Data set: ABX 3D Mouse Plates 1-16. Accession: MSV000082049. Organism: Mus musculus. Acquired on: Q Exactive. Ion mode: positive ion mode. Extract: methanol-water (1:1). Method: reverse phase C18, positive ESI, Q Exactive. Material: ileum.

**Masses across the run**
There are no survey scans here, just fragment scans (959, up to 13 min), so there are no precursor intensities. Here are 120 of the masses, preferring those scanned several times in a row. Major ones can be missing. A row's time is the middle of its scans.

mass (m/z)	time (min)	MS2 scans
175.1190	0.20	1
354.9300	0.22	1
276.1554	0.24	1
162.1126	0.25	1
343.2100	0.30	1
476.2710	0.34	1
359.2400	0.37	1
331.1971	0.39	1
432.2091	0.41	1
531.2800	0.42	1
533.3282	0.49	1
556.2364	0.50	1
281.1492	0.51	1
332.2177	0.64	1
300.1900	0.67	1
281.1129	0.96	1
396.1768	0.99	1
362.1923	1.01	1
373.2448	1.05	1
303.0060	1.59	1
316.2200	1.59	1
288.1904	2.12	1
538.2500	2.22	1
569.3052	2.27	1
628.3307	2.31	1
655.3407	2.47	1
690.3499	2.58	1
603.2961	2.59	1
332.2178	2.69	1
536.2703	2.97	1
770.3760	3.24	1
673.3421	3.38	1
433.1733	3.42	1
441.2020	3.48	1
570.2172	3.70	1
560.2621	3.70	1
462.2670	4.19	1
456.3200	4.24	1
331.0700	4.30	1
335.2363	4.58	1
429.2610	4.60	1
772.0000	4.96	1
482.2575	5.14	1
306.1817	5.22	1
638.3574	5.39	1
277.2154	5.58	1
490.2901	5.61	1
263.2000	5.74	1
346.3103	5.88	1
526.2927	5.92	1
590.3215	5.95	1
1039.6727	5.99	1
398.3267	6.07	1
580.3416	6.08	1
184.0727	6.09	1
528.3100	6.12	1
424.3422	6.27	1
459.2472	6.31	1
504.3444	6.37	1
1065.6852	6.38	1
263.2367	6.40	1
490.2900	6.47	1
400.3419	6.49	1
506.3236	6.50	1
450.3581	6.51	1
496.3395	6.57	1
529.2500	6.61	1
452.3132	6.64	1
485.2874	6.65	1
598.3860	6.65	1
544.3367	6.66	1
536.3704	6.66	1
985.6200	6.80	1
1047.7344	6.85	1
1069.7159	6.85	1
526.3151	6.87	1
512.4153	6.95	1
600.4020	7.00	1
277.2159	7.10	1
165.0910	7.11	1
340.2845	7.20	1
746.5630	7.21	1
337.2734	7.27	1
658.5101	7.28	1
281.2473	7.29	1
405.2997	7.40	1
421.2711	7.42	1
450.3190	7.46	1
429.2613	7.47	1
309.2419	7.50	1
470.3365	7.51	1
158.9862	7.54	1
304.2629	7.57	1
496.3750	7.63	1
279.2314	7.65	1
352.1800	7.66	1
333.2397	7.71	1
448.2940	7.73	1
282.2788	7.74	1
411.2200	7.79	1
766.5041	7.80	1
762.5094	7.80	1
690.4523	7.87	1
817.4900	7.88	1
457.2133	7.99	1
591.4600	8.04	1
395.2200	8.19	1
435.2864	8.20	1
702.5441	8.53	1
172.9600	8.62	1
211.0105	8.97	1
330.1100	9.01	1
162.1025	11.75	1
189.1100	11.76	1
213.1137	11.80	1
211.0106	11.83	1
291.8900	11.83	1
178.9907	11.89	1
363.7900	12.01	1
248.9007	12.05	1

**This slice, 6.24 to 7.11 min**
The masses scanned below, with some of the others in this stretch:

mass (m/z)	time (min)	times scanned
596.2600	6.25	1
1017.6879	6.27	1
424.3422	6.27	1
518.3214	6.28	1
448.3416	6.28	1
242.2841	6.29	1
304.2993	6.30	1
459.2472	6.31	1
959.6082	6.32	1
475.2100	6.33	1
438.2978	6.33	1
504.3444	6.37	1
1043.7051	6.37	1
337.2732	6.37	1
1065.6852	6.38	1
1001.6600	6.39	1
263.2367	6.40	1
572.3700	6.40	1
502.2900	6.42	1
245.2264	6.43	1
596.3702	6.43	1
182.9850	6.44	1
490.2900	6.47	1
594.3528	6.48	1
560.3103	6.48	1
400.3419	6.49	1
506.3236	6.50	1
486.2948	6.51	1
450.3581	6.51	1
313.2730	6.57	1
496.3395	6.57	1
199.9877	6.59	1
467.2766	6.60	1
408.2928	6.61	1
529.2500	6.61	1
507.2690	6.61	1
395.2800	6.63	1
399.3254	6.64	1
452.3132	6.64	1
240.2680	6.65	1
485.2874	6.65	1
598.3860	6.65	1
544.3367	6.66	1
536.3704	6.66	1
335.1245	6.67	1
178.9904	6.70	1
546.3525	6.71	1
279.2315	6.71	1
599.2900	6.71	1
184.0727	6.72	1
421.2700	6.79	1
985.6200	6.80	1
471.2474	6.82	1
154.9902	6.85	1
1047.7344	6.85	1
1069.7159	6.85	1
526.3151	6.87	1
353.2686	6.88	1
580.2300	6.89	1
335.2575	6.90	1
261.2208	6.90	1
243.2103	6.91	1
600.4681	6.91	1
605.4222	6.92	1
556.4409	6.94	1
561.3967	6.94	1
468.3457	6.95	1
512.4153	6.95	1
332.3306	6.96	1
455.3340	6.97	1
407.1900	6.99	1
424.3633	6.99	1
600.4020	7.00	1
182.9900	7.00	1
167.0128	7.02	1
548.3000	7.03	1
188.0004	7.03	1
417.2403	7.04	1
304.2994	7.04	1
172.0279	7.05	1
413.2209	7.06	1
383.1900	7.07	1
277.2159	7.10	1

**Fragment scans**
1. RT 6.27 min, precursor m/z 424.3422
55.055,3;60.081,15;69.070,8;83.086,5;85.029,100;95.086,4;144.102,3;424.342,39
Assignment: The ion is C25H46NO4+. Likely class: Fatty Acyls.
Peak assignments:
  60.081 = C3H10N+
  69.070 = C5H9+
  83.086 = C6H11+
  85.029 = C4H5O2+
  424.342 = C25H46NO4+ precursor

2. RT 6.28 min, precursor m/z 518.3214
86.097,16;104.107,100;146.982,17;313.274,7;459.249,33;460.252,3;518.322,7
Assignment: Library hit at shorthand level: LPC 16:0 | C24H50NO7P | [M+Na]+. Branching and the place of the chain on the backbone are not determined.
Peak assignments:
  86.097 = C5H12N+
  104.107 = C5H14NO+
  146.982 = C2H5NaO4P+
  313.274 = C19H37O3+
  459.249 = C21H41NaO7P+ (C3H9N lost)
  518.322 = C24H50NNaO7P+ precursor

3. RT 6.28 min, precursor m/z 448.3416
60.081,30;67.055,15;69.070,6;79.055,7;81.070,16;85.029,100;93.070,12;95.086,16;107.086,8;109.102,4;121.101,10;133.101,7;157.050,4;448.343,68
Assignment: CAR 20:4, C27H45NO4, [M+H]+ (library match). Double-bond position and branching are not determined. Compound class: acylcarnitine.
Peak assignments:
  60.081 = C3H10N+
  67.055 = C5H7+
  69.070 = C5H9+
  79.055 = C6H7+
  81.070 = C6H9+
  85.029 = C4H5O2+
  93.070 = C7H9+
  95.086 = C7H11+
  107.086 = C8H11+
  109.102 = C8H13+
  121.101 = C9H13+
  133.101 = C10H13+
  157.050 = C7H9O4+
  448.343 = C27H46NO4+ precursor

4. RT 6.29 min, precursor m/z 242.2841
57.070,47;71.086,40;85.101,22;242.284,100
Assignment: The ion is C16H36N+. Likely class: Organonitrogen compounds.
Peak assignments:
  57.070 = C4H9+ (C12H27N lost)
  71.086 = C5H11+ (C11H25N lost)
  85.101 = C6H13+ (C10H23N lost)
  242.284 = C16H36N+ precursor

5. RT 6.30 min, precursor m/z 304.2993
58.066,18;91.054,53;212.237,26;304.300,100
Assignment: [M]+ of C21H38N: Benzododecinium, CCCCCCCCCCCC[N+](C)(C)Cc1ccccc1, or an isomer much like it. Likely class: Benzene and substituted derivatives.
Peak assignments:
  58.066 = C3H8N+
  91.054 = C7H7+
  212.237 = C14H30N+ (C7H8 lost)
  304.300 = C21H38N+ precursor

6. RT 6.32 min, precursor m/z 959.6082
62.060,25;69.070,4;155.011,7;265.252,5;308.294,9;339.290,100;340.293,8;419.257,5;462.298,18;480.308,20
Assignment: The ion is C46H93N2O14P2+. Likely class: Glycerophospholipids.
Peak assignments:
  62.060 = C2H8NO+
  155.011 = C3H8O5P+
  265.252 = C18H33O+
  308.294 = C20H38NO+
  339.290 = C21H39O3+
  462.298 = C23H45NO6P+
  480.308 = C23H47NO7P+

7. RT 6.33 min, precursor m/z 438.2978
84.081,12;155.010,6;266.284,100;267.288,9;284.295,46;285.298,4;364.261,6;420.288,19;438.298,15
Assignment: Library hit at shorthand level: LPE O-16:1 | C21H44NO6P | [M+H]+. Belongs to ether lysophosphatidylethanolamine.
Peak assignments:
  84.081 = C5H10N+
  155.010 = C3H8O5P+
  266.284 = C18H36N+ (C3H9O6P lost)
  284.295 = C18H38NO+ (C3H7O5P lost)
  364.261 = C18H39NO4P+ (C3H6O2 lost)
  420.288 = C21H43NO5P+ (H2O lost)
  438.298 = C21H45NO6P+ precursor

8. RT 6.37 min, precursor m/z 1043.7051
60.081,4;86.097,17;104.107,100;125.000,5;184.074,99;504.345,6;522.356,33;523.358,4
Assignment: The ion is C52H105N2O14P2+. Likely class: Glycerophospholipids.
Peak assignments:
  60.081 = C3H10N+
  86.097 = C5H12N+
  104.107 = C5H14NO+
  125.000 = C2H6O4P+
  184.074 = C5H15NO4P+
  504.345 = C26H51NO6P+

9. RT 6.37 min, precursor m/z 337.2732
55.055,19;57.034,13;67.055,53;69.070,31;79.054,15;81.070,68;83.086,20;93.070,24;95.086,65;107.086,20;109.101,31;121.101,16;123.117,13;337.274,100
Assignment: The ion is C21H37O3+.
Peak assignments:
  55.055 = C4H7+
  57.034 = C3H5O+
  67.055 = C5H7+
  69.070 = C5H9+
  79.054 = C6H7+
  81.070 = C6H9+
  83.086 = C6H11+
  93.070 = C7H9+
  95.086 = C7H11+
  107.086 = C8H11+
  109.101 = C8H13+
  121.101 = C9H13+
  123.117 = C9H15+
  337.274 = C21H37O3+ precursor

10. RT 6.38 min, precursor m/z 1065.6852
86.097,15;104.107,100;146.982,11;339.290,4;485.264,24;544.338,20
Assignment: The ion is C52H104N2NaO14P2+. Likely class: Glycerophospholipids.
Peak assignments:
  86.097 = C5H12N+
  104.107 = C5H14NO+
  146.982 = C2H5NaO4P+

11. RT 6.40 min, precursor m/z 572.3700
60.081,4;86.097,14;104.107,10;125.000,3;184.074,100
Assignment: LPC 22:4, C30H54NO7P, [M+H]+; lysophosphatidylcholine by its class-specific fragments.
Peak assignments:
  86.097 = C5H12N+
  104.107 = C5H14NO+
  184.074 = C5H15NO4P+

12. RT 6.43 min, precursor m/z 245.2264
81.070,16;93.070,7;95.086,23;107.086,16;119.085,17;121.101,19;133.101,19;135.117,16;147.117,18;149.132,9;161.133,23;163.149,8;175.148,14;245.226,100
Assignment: The ion is C18H29+.
Peak assignments:
  81.070 = C6H9+ (C12H20 lost)
  93.070 = C7H9+ (C11H20 lost)
  95.086 = C7H11+ (C11H18 lost)
  107.086 = C8H11+ (C10H18 lost)
  119.085 = C9H11+ (C9H18 lost)
  121.101 = C9H13+ (C9H16 lost)
  133.101 = C10H13+ (C8H16 lost)
  135.117 = C10H15+ (C8H14 lost)
  147.117 = C11H15+ (C7H14 lost)
  149.132 = C11H17+ (C7H12 lost)
  161.133 = C12H17+ (C6H12 lost)
  163.149 = C12H19+ (C6H10 lost)
  175.148 = C13H19+ (C5H10 lost)
  245.226 = C18H29+ precursor

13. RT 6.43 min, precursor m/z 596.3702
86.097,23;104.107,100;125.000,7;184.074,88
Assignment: Lipid: LPC 24:6 (C32H54NO7P, [M+H]+). The chain is known only by its carbons and double bonds.
Peak assignments:
  86.097 = C5H12N+
  104.107 = C5H14NO+
  125.000 = C2H6O4P+
  184.074 = C5H15NO4P+

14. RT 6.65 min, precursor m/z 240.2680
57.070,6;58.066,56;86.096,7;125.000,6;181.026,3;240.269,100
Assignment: The ion is C16H34N+.
Peak assignments:
  57.070 = C4H9+ (C12H25N lost)
  58.066 = C3H8N+ (C13H26 lost)
  86.096 = C5H12N+ (C11H22 lost)
  240.269 = C16H34N+ precursor
Possible structures for C16H34N [M]+ (probability):
  0.32 dimethyl-prop-2-enyl-undecylazanium, C=CC[N+](C)(C)CCCCCCCCCCC
  0.68 something else

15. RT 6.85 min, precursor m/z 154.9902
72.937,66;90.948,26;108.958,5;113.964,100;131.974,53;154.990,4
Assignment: Likely inorganic or metal-containing ion.

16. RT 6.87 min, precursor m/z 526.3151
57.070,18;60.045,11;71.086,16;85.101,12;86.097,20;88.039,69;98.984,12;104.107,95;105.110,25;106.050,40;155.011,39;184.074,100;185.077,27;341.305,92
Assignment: Tentatively the lipid LPS 18:0 (C24H48NO9P, [M+H]+).
Peak assignments:
  57.070 = C4H9+
  60.045 = C2H6NO+
  71.086 = C5H11+
  85.101 = C6H13+
  86.097 = C5H12N+
  88.039 = C3H6NO2+
  98.984 = H4O4P+
  104.107 = C5H14NO+
  106.050 = C3H8NO3+
  155.011 = C3H8O5P+
  184.074 = C5H15NO4P+
  341.305 = C21H41O3+ (C3H8NO6P lost)

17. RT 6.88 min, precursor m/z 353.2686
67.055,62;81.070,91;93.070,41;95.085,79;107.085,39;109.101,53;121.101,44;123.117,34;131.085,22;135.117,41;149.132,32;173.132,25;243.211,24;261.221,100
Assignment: Tentatively the lipid MG 18:3 (C21H36O4, [M+H]+).
Peak assignments:
  67.055 = C5H7+
  81.070 = C6H9+
  93.070 = C7H9+
  95.085 = C7H11+
  107.085 = C8H11+
  109.101 = C8H13+
  121.101 = C9H13+
  123.117 = C9H15+
  131.085 = C10H11+
  135.117 = C10H15+
  149.132 = C11H17+
  173.132 = C13H17+
  243.211 = C18H27+
  261.221 = C18H29O+ (C3H8O3 lost)

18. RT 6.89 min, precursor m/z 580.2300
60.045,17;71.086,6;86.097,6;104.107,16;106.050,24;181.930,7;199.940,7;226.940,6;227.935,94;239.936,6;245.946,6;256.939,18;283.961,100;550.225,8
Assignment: Fragments with one fitting formula: 106.050 C3H8NO3+, 104.107 C5H14NO+, 86.097 C5H12N+, 71.086 C5H11+, 60.045 C2H6NO+.

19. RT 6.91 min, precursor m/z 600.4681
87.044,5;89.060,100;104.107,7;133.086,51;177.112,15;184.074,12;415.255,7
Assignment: Likely Polidocanol, CCCCCCCCCCCCOCCOCCOCCOCCOCCOCCOCCOCCOCCO or a close isomer (C30H62O10, [M+NH4]+). Likely class: Organooxygen compounds.
Peak assignments:
  87.044 = C4H7O2+
  89.060 = C4H9O2+
  133.086 = C6H13O3+
  177.112 = C8H17O4+
  415.255 = C18H39O10+ (C12H27N lost)

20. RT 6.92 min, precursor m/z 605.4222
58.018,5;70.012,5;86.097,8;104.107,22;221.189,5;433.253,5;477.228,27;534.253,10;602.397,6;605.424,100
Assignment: Comes out with scan 19, and together they fit one molecule, C30H62O10, as [M+NH4]+ there and [M+Na]+ here. Going by this scan only: Tentative composition C35H58N4NaOS+. This scan alone may not settle the call.

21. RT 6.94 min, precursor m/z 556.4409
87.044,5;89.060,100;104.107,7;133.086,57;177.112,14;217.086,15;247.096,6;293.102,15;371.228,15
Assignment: Likely Octaethylene glycol monododecyl ether, CCCCCCCCCCCCOCCOCCOCCOCCOCCOCCOCCOCCO or a close isomer (C28H58O9, [M+NH4]+).
Peak assignments:
  87.044 = C4H7O2+
  89.060 = C4H9O2+
  133.086 = C6H13O3+
  177.112 = C8H17O4+
  371.228 = C16H35O9+ (C12H27N lost)

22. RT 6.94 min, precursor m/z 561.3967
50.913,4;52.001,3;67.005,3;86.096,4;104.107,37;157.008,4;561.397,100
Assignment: Comes out with scan 21, and together they fit one molecule, C28H58O9, as [M+NH4]+ there and [M+Na]+ here. That would make the ion C28H58NaO9+.

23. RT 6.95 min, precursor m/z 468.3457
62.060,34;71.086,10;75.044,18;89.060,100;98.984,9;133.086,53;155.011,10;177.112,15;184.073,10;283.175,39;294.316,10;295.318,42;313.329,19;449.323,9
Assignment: Tentatively the lipid LPE O-18:0 (C23H50NO6P, [M+H]+).
Peak assignments:
  62.060 = C2H8NO+
  71.086 = C5H11+
  75.044 = C3H7O2+
  98.984 = H4O4P+
  155.011 = C3H8O5P+
  184.073 = C5H15NO4P+
  294.316 = C20H40N+

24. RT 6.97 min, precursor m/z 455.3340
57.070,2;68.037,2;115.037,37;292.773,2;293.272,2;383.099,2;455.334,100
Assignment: Tentative composition C24H48NaO6+.
Peak assignments:
  57.070 = C4H9+
  115.037 = C3H8NaO3+
  455.334 = C24H48NaO6+ precursor

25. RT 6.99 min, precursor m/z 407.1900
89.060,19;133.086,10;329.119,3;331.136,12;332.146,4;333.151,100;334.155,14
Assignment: Fragments with one fitting formula: 133.086 C6H13O3+, 89.060 C4H9O2+.

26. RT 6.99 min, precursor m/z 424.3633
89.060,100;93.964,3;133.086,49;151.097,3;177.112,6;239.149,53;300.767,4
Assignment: Likely Laureth-5, CCCCCCCCCCCCOCCOCCOCCOCCOCCO or a close isomer (C22H46O6, [M+NH4]+). Likely class: Organooxygen compounds.
Peak assignments:
  239.149 = C10H23O6+ (C12H27N lost)
Possible structures for C22H46O6 [M+NH4]+ (probability):
  0.49 Laureth-5, CCCCCCCCCCCCOCCOCCOCCOCCOCCO
  0.17 CCCCCCCCCCC(C)OCCOCCOCCOCCOCCO
  0.09 CCCCCCCCCC(CC)OCCOCCOCCOCCOCCO
  0.04 CCCCCCCC(CCCC)OCCOCCOCCOCCOCCO
  0.21 something else

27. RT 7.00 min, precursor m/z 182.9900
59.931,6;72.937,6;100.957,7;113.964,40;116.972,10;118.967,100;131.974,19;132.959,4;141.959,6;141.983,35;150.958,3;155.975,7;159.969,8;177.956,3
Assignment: Likely inorganic or metal-containing ion.

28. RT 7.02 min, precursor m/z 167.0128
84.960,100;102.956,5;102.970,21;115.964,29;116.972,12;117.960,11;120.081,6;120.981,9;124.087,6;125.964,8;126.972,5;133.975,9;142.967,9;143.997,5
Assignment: Likely inorganic or metal-containing ion.

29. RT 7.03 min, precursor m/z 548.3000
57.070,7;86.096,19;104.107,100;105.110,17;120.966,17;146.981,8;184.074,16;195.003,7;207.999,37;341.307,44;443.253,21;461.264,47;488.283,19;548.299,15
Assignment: Fragments with one fitting formula: 104.107 C5H14NO+, 86.096 C5H12N+, 57.070 C4H9+.

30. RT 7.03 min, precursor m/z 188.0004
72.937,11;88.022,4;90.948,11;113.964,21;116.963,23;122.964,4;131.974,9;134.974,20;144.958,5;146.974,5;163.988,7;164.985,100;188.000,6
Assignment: Likely inorganic or metal-containing ion.

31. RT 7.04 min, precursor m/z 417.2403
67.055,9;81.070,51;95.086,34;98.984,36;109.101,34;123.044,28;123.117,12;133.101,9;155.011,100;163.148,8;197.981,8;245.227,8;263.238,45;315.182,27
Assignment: Tentative composition C21H38O6P+.
Peak assignments:
  67.055 = C5H7+
  81.070 = C6H9+
  95.086 = C7H11+
  98.984 = H4O4P+
  109.101 = C8H13+
  123.044 = C7H7O2+
  123.117 = C9H15+
  133.101 = C10H13+
  155.011 = C3H8O5P+
  163.148 = C12H19+
  245.227 = C18H29+ (C3H9O6P lost)
  263.238 = C18H31O+ (C3H7O5P lost)
Possible structures for C21H37O6P [M+H]+ (probability):
  0.43 CPA(18:2(9Z,12Z)/0:0), CCCCCC=CCC=CCCCCCCCC(=O)OCC1COP(=O)(O)O1
  0.57 something else

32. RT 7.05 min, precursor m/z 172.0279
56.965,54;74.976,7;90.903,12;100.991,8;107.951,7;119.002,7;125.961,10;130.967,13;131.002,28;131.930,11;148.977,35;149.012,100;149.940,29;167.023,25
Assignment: Reads as calcium adduct ion (CaC6H9N2Na+).

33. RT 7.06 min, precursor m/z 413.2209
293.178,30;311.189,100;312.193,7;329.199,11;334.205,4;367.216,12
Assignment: Losses from the precursor: CH2O2 to 367.216. Tentative formulas, best first: C19H33N4O4S+ 0.13.

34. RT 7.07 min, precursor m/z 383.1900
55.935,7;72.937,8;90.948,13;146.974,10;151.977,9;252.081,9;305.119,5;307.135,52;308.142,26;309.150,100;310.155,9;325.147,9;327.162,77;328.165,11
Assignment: Reads as iron adduct ion (FeC14H37N3O3S+).

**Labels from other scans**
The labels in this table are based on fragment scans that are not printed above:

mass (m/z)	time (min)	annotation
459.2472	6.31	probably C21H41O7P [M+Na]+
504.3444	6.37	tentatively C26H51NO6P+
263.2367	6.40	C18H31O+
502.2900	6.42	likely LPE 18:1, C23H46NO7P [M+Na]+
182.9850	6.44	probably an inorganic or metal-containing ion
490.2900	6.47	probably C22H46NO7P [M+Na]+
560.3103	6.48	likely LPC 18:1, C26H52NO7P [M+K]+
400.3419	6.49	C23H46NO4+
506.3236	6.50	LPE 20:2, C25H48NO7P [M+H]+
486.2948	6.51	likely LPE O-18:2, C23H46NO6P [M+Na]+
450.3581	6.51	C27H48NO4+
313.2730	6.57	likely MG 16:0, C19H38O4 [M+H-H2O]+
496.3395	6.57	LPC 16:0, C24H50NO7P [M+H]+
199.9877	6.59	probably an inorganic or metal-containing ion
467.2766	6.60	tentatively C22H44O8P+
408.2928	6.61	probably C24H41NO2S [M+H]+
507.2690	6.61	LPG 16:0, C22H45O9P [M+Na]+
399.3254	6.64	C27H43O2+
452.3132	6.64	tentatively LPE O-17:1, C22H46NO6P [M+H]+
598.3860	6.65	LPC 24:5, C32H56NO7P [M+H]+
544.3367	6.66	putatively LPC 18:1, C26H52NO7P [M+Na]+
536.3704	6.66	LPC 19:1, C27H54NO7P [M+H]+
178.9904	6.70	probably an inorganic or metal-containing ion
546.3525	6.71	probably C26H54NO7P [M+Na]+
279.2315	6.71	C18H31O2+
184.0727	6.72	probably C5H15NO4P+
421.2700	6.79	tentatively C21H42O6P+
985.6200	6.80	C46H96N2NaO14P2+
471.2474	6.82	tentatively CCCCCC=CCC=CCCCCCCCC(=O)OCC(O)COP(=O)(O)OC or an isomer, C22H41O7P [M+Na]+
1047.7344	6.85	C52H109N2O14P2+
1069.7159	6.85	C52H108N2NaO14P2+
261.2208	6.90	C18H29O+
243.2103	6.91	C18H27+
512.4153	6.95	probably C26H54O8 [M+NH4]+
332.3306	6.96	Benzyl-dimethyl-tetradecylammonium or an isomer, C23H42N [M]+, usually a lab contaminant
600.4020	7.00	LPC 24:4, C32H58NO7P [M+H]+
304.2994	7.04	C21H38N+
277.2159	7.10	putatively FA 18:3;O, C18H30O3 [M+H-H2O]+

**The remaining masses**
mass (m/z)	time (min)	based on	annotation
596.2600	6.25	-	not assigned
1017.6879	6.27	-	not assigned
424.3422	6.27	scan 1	C25H46NO4+
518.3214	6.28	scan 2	putatively LPC 16:0, C24H50NO7P [M+Na]+
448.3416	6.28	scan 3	putatively CAR 20:4, C27H45NO4 [M+H]+
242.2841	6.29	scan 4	C16H36N+
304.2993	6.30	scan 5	Benzododecinium or an isomer, C21H38N [M]+, usually a lab contaminant
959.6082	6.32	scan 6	C46H93N2O14P2+
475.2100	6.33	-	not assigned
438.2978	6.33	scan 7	putatively LPE O-16:1, C21H44NO6P [M+H]+
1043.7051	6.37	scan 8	C52H105N2O14P2+
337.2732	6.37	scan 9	C21H37O3+
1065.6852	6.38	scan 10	C52H104N2NaO14P2+
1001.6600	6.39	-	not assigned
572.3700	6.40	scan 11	LPC 22:4, C30H54NO7P [M+H]+
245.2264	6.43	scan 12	C18H29+
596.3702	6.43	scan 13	LPC 24:6, C32H54NO7P [M+H]+
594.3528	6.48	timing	probably [M+Na]+ of the molecule that gives 572.3700 (LPC 22:4)
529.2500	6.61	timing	probably [M+2Na-H]+ of the molecule that gives 507.2690 (LPG 16:0)
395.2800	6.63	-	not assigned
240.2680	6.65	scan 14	C16H34N+
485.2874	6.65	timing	probably [M+H]+ of the molecule that gives 507.2690 (LPG 16:0)
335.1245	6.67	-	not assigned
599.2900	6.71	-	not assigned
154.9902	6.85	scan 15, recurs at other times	probably an inorganic or metal-containing ion (perhaps background, or a peak's tail)
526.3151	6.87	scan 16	tentatively LPS 18:0, C24H48NO9P [M+H]+
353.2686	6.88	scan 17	tentatively MG 18:3, C21H36O4 [M+H]+
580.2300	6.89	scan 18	not assigned
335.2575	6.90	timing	probably [M+H-H2O]+ of the molecule that gives 353.2686 (tentatively MG 18:3)
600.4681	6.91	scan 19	likely Polidocanol or an isomer, C30H62O10 [M+NH4]+, usually a lab contaminant
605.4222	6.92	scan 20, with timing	tentatively C35H58N4NaOS+, though it may just be [M+Na]+ of the molecule that gives 600.4681 (likely Polidocanol or an isomer), usually a lab contaminant
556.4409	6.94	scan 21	likely Octaethylene glycol monododecyl ether or an isomer, C28H58O9 [M+NH4]+, usually a lab contaminant
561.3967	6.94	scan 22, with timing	probably [M+Na]+ of the molecule that gives 556.4409 (likely Octaethylene glycol monododecyl ether or an isomer), usually a lab contaminant
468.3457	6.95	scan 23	tentatively LPE O-18:0, C23H50NO6P [M+H]+
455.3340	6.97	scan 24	tentatively C24H48NaO6+
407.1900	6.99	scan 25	not assigned
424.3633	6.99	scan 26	likely Laureth-5 or an isomer, C22H46O6 [M+NH4]+, usually a lab contaminant
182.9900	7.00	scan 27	probably an inorganic or metal-containing ion
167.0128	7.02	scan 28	probably an inorganic or metal-containing ion
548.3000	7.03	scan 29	not assigned
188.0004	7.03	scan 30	probably an inorganic or metal-containing ion
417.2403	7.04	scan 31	tentatively C21H38O6P+
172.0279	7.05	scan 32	probably a calcium adduct ion
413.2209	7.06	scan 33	not assigned
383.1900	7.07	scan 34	probably an iron adduct ion

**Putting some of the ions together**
- At 6.40 min, 2 masses probably come from one molecule, LPC 22:4 (C30H54NO7P): 572.3700 [M+H]+ and 594.3528 [M+Na]+.
- At 6.61 min, 3 masses probably come from one molecule, LPG 16:0 (C22H45O9P): 507.2690 [M+Na]+, 485.2874 [M+H]+ and 529.2500 [M+2Na-H]+.
- At 6.88 min, 2 masses probably come from one molecule, tentatively MG 18:3 (C21H36O4): 353.2686 [M+H]+ and 335.2575 [M+H-H2O]+.
- At 6.94 min, 2 masses probably come from one molecule, likely Octaethylene glycol monododecyl ether or an isomer (C28H58O9), usually a lab contaminant: 556.4409 [M+NH4]+ and 561.3967 [M+Na]+.